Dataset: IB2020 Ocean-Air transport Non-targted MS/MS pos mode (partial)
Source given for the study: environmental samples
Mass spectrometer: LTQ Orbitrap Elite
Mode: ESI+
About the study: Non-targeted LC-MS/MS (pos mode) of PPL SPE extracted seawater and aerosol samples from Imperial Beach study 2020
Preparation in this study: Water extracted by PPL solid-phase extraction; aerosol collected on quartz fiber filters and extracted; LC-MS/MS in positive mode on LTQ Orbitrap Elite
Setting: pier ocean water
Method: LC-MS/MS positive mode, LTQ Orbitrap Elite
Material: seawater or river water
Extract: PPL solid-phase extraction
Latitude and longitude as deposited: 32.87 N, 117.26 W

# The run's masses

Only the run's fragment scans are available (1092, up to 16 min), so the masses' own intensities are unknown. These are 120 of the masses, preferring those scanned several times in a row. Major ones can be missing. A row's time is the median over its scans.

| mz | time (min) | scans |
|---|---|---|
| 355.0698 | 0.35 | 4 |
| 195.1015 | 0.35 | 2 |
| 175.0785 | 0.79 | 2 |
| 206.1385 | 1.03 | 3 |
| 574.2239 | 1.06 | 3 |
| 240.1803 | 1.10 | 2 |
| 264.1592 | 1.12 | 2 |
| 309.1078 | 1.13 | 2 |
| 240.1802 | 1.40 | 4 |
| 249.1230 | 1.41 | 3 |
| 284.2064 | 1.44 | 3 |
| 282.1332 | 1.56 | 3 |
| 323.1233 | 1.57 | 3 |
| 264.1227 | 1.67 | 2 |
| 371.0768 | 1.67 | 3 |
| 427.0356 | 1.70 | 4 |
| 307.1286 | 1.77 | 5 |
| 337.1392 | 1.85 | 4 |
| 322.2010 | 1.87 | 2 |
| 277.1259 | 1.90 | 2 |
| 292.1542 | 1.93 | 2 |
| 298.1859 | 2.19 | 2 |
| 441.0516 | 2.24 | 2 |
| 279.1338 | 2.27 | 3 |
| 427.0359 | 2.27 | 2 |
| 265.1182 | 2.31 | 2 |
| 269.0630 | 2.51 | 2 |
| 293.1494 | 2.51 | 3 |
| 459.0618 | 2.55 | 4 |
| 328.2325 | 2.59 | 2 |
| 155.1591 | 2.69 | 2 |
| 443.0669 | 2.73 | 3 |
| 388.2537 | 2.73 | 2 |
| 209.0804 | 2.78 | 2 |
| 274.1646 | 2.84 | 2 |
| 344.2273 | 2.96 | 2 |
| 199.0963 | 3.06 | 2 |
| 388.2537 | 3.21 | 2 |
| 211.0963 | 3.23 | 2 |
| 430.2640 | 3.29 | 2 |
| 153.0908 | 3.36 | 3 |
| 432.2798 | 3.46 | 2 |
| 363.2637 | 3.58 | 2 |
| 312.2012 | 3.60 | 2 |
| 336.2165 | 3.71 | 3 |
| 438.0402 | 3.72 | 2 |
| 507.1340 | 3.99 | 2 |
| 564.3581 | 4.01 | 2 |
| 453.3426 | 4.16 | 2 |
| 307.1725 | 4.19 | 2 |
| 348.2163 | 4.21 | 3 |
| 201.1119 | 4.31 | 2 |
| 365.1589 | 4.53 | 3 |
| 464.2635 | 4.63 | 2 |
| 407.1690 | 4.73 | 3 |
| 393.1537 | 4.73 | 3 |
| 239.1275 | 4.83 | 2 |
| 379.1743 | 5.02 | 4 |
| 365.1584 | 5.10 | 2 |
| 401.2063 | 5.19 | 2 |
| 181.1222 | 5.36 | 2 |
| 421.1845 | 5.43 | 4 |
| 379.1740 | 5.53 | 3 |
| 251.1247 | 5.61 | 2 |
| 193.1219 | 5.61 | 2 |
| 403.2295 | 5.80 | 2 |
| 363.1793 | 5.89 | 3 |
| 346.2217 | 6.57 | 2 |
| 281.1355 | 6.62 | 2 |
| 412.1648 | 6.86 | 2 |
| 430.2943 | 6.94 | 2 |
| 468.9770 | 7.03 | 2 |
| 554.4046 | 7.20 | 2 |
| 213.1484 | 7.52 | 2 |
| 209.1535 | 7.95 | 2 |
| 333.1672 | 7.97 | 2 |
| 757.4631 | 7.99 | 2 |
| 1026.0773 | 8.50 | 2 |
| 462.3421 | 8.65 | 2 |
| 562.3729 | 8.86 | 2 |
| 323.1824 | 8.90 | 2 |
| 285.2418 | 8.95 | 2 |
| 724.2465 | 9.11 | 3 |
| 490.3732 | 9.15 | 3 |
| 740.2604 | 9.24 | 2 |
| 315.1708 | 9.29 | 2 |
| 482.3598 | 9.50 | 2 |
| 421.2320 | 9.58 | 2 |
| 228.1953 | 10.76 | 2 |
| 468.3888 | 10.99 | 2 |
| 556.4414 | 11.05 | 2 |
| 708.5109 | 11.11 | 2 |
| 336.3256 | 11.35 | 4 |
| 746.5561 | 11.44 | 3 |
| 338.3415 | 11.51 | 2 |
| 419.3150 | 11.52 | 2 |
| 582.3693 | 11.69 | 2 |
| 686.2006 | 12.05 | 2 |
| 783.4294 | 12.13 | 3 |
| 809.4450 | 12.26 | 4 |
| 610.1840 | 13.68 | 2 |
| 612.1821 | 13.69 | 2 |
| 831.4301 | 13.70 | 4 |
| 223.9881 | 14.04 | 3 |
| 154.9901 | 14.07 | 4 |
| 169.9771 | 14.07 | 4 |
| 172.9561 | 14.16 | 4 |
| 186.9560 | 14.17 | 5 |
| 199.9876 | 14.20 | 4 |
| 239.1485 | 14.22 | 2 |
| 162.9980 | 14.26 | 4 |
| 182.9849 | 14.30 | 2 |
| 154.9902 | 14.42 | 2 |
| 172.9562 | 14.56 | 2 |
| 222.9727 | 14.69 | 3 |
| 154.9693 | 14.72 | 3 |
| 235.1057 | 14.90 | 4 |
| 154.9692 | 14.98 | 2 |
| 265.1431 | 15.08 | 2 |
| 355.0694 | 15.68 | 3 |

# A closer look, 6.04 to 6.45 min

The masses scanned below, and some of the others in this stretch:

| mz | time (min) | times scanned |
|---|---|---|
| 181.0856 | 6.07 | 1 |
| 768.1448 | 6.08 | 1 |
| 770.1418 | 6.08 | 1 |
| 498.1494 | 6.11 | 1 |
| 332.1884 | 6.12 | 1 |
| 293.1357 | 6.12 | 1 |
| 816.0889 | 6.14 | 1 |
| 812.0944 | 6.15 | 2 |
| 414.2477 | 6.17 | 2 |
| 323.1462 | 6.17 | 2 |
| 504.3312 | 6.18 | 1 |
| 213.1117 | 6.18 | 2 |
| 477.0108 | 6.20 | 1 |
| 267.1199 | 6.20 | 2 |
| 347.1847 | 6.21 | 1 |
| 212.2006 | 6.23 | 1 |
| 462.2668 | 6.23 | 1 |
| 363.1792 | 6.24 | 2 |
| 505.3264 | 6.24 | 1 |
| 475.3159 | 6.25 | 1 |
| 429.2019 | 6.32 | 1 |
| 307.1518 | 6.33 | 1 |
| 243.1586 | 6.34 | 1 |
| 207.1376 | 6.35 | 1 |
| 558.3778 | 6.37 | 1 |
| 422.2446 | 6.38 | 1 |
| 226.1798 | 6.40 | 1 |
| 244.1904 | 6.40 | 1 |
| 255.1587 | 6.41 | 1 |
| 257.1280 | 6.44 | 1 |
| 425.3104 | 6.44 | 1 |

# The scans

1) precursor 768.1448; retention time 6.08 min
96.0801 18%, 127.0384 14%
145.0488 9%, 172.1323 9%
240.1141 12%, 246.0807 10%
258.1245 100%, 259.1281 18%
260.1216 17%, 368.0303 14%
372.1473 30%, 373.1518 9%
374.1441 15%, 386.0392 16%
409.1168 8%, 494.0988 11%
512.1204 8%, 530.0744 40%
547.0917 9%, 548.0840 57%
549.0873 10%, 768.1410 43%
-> Low-mass fragments fit 172.1323 C9H18NO2+, 145.0488 C6H9O4+, 127.0384 C6H7O3+, 96.0801 C6H10N+. No formula scored well. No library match.

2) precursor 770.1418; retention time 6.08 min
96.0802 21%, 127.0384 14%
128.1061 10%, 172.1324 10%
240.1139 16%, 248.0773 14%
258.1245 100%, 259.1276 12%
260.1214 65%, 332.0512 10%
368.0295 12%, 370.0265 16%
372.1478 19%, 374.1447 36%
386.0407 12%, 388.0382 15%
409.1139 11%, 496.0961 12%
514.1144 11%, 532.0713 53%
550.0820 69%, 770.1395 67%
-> Low-mass fragments fit 172.1324 C9H18NO2+, 128.1061 C7H14NO+, 127.0384 C6H7O3+, 96.0802 C6H10N+. No formula scored well. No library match.

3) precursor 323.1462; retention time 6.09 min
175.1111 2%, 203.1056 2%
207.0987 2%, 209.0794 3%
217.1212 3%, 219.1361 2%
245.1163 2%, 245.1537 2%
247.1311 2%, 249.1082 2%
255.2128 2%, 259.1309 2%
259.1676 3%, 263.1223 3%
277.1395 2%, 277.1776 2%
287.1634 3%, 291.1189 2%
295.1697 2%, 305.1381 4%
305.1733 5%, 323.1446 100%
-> Best ion formula, uncertain: C15H24NaO6+.
Annotated peaks: 323.1446: C15H24NaO6+ precursor; 291.1189: C14H20NaO5+ (CH4O lost); 277.1395: C14H22NaO4+ (CH2O2 lost); 249.1082: C12H18NaO4+ (C3H6O2 lost); 247.1311: C15H19O3+; 245.1163: C15H17O3+; 219.1361: C14H19O2+; 217.1212: C14H17O2+; 209.0794: C11H13O4+; 207.0987: C10H16NaO3+; 203.1056: C13H15O2+; 175.1111: C12H15O+

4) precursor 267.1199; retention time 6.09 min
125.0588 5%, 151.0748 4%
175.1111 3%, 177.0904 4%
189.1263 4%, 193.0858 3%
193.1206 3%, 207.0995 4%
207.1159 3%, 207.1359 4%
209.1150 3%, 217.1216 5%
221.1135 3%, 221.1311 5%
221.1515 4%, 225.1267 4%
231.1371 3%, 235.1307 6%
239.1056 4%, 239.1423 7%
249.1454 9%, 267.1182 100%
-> Best ion formula, uncertain: C12H20NaO5+. The call may need more than this one scan.

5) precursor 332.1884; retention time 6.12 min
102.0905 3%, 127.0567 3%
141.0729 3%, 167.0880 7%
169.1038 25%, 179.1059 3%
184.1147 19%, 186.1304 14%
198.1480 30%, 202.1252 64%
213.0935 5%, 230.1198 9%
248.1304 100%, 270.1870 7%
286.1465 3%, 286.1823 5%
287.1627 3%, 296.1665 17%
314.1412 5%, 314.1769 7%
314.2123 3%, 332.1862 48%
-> Likely formula C16H29NO4S ([M+H]+, ion C16H30NO4S+).
Annotated peaks: 332.1862: C16H30NO4S+ precursor; 314.1769: C16H28NO3S+ (H2O lost); 296.1665: C16H26NO2S+ (2 H2O lost); 286.1823: C15H28NO2S+ (CH2O2 lost); 270.1870: C15H28NOS+ (CH2O3 lost); 248.1304: C11H22NO3S+ (C5H8O lost); 230.1198: C11H20NO2S+; 213.0935: C11H17O2S+; 202.1252: C10H20NOS+; 198.1480: C11H20NO2+; 186.1304: C10H20NS+; 184.1147: C10H18NS+; 169.1038: C10H17S+; 167.0880: C10H15S+

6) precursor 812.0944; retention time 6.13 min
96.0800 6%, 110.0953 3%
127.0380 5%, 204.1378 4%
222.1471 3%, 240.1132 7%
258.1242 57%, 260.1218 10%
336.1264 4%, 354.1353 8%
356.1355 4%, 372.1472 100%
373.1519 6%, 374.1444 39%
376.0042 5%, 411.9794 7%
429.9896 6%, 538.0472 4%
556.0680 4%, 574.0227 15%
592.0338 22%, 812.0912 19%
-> Low-mass fragments fit 127.0380 C6H7O3+, 96.0800 C6H10N+. No formula scored well. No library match.

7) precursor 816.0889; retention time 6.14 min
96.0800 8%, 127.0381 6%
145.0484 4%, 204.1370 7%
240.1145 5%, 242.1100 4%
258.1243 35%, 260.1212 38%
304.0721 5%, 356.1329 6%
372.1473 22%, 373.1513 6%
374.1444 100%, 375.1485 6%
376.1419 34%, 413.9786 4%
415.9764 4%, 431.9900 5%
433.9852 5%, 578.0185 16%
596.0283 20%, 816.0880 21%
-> Low-mass fragments fit 127.0381 C6H7O3+, 96.0800 C6H10N+. No formula scored well. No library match.

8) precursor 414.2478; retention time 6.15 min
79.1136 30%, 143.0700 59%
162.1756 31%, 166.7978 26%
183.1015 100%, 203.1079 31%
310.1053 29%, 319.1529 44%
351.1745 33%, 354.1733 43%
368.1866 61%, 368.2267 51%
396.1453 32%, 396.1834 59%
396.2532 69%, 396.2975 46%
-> Best ion formula, uncertain: C21H36NO7+. A better scan would help confirm this.

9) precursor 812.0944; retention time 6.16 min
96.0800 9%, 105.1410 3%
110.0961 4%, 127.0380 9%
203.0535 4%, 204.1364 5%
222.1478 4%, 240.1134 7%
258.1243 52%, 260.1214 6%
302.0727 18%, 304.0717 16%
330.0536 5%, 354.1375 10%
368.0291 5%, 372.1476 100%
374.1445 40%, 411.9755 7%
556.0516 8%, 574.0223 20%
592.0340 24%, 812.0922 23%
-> Low-mass fragments fit 127.0380 C6H7O3+, 96.0800 C6H10N+. No formula scored well. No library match.

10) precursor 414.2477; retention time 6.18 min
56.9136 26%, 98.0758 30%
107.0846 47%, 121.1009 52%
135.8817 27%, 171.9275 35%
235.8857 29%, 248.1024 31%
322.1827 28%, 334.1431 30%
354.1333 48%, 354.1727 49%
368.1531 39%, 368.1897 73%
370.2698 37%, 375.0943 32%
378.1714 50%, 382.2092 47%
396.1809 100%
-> Best ion formula, uncertain: C21H36NO7+. A better scan would help confirm this.

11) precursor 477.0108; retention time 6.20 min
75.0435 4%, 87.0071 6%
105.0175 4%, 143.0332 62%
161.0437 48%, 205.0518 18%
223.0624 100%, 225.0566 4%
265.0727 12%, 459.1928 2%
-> Low-mass fragments fit 161.0437 C6H9O5+, 143.0332 C6H7O4+, 87.0071 C3H3O3+. Tentative formulas, best first: C12H17N2O14S2+ 0.12. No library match.

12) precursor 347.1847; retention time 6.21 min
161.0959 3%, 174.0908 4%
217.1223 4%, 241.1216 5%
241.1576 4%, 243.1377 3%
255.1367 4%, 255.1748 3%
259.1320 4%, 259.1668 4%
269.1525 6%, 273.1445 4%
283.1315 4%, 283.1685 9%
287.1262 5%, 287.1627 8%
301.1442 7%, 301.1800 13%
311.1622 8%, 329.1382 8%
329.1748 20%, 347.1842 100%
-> Likely formula C20H26O5 ([M+H]+, ion C20H27O5+).

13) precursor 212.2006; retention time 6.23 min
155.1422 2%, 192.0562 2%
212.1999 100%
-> Best ion formula, uncertain: C13H26NO+. May be an in-source fragment.

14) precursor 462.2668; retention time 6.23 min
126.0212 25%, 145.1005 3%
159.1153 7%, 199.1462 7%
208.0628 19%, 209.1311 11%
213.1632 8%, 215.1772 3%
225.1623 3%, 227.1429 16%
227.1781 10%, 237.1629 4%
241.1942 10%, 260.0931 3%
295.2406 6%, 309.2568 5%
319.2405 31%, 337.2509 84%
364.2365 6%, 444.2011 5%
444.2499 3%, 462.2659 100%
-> Best ion formula, uncertain: C26H40NO4S+.
Annotated peaks: 462.2659: C26H40NO4S+ precursor; 337.2509: C24H33O+; 319.2405: C24H31+; 309.2568: C23H33+; 295.2406: C22H31+; 241.1942: C18H25+; 237.1629: C18H21+; 227.1781: C17H23+; 227.1429: C16H19O+; 225.1623: C17H21+; 213.1632: C16H21+; 209.1311: C16H17+; 208.0628: C7H14NO4S+; 199.1462: C15H19+; 159.1153: C12H15+; 126.0212: C2H8NO3S+

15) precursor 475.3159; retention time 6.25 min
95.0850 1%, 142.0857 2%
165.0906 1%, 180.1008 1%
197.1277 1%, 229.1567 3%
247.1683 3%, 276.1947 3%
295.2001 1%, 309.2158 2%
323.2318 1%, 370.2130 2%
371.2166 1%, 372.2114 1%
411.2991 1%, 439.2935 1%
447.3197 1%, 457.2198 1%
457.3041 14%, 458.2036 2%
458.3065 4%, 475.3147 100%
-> Ion formula C27H43N2O5+; adduct and structure open.
Annotated peaks: 475.3147: C27H43N2O5+ precursor; 457.3041: C27H41N2O4+ (H2O lost); 447.3197: C26H43N2O4+ (CO lost); 439.2935: C27H39N2O3+ (2 H2O lost); 411.2991: C26H39N2O2+ (CH2O2 + H2O lost); 370.2130: C23H30O4+•; 323.2318: C18H31N2O3+; 309.2158: C17H29N2O3+; 295.2001: C16H27N2O3+; 276.1947: C17H26NO2+; 247.1683: C16H23O2+; 229.1567: C16H21O+; 197.1277: C10H17N2O2+; 180.1008: C10H14NO2+; 165.0906: C10H13O2+; 142.0857: C7H12NO2+; 95.0850: C7H11+

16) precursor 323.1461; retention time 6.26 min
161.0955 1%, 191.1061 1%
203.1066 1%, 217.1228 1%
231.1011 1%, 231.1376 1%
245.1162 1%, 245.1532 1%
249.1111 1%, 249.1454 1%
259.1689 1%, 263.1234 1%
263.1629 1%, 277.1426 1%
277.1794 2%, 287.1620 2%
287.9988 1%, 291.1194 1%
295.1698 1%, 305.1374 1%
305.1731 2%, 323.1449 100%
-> Ion formula C15H24NaO6+; adduct and structure open. A better scan would help confirm this.

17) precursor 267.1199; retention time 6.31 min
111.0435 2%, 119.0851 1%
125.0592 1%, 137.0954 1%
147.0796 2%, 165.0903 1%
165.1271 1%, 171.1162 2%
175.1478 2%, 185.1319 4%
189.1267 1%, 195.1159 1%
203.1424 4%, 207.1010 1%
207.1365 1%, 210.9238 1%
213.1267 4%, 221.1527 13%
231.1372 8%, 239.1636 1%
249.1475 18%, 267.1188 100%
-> Low-mass fragments fit 165.1271 C11H17O+, 137.0954 C9H13O+, 125.0592 C7H9O2+, 111.0435 C6H7O2+. No formula scored well. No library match.

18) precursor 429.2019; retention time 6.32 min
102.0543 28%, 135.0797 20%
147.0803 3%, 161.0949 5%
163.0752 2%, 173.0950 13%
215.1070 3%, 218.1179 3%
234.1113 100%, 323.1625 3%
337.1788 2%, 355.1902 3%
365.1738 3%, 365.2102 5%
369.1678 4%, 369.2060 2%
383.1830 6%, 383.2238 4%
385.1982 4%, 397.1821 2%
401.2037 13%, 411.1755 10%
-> Likely formula C23H28N2O6 ([M+H]+, ion C23H29N2O6+).
Annotated peaks: 401.2037: C22H29N2O5+ (CO lost); 234.1113: C13H16NO3+; 173.0950: C12H13O+; 161.0949: C11H13O+; 135.0797: C9H11O+; 102.0543: C4H8NO2+
Candidates for C23H28N2O6 [M+H]+, with the chance of each: CC(C)(c1ccc(OCC(O)CNC=O)cc1)c1ccc(OCC2CNC(=O)O2)cc1 (in silico), p=0.15; none of these, p=0.85

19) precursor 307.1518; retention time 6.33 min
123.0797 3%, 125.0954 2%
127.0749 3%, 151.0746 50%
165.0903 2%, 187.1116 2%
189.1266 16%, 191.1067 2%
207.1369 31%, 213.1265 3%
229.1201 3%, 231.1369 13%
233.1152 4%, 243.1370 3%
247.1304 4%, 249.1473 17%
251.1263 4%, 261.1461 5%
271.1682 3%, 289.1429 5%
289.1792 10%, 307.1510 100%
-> Best ion formula, uncertain: C15H24NaO5+.
Annotated peaks: 307.1510: C15H24NaO5+ precursor; 251.1263: C14H19O4+; 249.1473: C15H21O3+; 233.1152: C14H17O3+; 231.1369: C15H19O2+; 213.1265: C15H17O+; 207.1369: C13H19O2+; 189.1266: C13H17O+; 187.1116: C13H15O+; 165.0903: C10H13O2+; 151.0746: C9H11O2+; 127.0749: C7H11O2+; 125.0954: C8H13O+; 123.0797: C8H11O+

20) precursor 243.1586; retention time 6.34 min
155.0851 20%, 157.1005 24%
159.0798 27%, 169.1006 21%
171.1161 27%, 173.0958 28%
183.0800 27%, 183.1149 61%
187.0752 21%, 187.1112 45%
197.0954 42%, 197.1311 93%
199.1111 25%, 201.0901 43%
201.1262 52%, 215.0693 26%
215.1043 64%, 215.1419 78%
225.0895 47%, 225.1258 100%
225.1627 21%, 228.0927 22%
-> No formula scored well. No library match.

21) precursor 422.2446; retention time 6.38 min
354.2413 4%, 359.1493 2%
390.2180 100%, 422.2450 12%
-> Best ion formula, uncertain: C24H37ClNO3+. A better scan would help confirm this.
Annotated peaks: 422.2450: C24H37ClNO3+ precursor; 390.2180: C23H33ClNO2+ (CH4O lost)

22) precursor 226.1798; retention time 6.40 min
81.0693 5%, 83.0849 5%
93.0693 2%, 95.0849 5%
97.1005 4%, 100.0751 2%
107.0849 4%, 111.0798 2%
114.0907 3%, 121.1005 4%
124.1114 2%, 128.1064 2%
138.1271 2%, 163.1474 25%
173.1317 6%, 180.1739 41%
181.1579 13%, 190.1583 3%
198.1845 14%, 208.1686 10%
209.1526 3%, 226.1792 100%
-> Ion formula C13H24NO2+; adduct and structure open.
Annotated peaks: 226.1792: C13H24NO2+ precursor; 209.1526: C13H21O2+ (NH3 lost); 208.1686: C13H22NO+ (H2O lost); 198.1845: C12H24NO+ (CO lost); 190.1583: C13H20N+ (2 H2O lost); 181.1579: C12H21O+ (CH3NO lost); 180.1739: C12H22N+ (CH2O2 lost); 173.1317: C13H17+ (2 H2O + NH3 lost); 163.1474: C12H19+ (CH5NO2 lost); 138.1271: C9H16N+ (C4H8O2 lost); 128.1064: C7H14NO+ (C6H10O lost); 124.1114: C8H14N+; 121.1005: C9H13+; 114.0907: C6H12NO+; 111.0798: C7H11O+; 107.0849: C8H11+; 100.0751: C5H10NO+; 97.1005: C7H13+; 95.0849: C7H11+; 93.0693: C7H9+; 83.0849: C6H11+; 81.0693: C6H9+

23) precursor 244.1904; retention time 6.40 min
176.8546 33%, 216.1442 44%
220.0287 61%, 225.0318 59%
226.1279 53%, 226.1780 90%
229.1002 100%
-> Ion formula C13H26NO3+; adduct and structure open. A better scan would help confirm this.

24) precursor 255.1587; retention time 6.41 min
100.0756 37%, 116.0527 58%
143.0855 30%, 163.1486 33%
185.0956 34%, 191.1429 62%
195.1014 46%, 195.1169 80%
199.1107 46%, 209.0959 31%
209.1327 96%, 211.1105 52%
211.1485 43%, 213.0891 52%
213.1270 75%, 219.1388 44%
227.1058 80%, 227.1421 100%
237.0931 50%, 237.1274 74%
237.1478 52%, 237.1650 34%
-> Best ion formula, uncertain: C14H23O4+. A better scan would help confirm this.

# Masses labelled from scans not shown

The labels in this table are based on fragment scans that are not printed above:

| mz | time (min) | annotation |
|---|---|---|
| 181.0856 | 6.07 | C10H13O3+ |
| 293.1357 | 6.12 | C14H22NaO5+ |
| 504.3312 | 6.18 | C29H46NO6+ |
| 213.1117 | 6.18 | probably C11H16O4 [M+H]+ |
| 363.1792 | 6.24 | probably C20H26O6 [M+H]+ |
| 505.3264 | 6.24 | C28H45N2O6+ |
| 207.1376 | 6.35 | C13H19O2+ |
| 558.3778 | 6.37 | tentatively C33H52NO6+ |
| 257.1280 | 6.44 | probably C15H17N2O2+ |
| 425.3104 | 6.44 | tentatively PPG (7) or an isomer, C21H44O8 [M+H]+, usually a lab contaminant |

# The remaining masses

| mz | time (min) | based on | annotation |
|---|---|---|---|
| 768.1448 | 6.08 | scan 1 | unassigned |
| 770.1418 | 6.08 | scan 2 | unassigned |
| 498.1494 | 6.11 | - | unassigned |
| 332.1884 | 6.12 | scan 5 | probably C16H29NO4S [M+H]+ |
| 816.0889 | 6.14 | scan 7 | unassigned |
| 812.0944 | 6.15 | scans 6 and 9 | unassigned |
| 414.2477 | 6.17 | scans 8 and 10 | tentatively C21H36NO7+ |
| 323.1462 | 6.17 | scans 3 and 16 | tentatively C15H24NaO6+ |
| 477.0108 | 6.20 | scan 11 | unassigned |
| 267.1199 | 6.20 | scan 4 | tentatively C12H20NaO5+ |
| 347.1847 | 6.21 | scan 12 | probably C20H26O5 [M+H]+ |
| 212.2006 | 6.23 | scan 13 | tentatively C13H26NO+ |
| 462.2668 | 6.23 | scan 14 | tentatively C26H40NO4S+ |
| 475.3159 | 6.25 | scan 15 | C27H43N2O5+ |
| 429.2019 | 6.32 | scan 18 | probably C23H28N2O6 [M+H]+ |
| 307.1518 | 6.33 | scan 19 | tentatively C15H24NaO5+ |
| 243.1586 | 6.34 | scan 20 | unassigned |
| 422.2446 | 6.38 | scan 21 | tentatively C24H37ClNO3+ |
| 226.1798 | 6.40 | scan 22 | C13H24NO2+ |
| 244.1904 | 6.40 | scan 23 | probably C13H26NO3+ |
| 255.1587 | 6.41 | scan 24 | tentatively C14H23O4+ |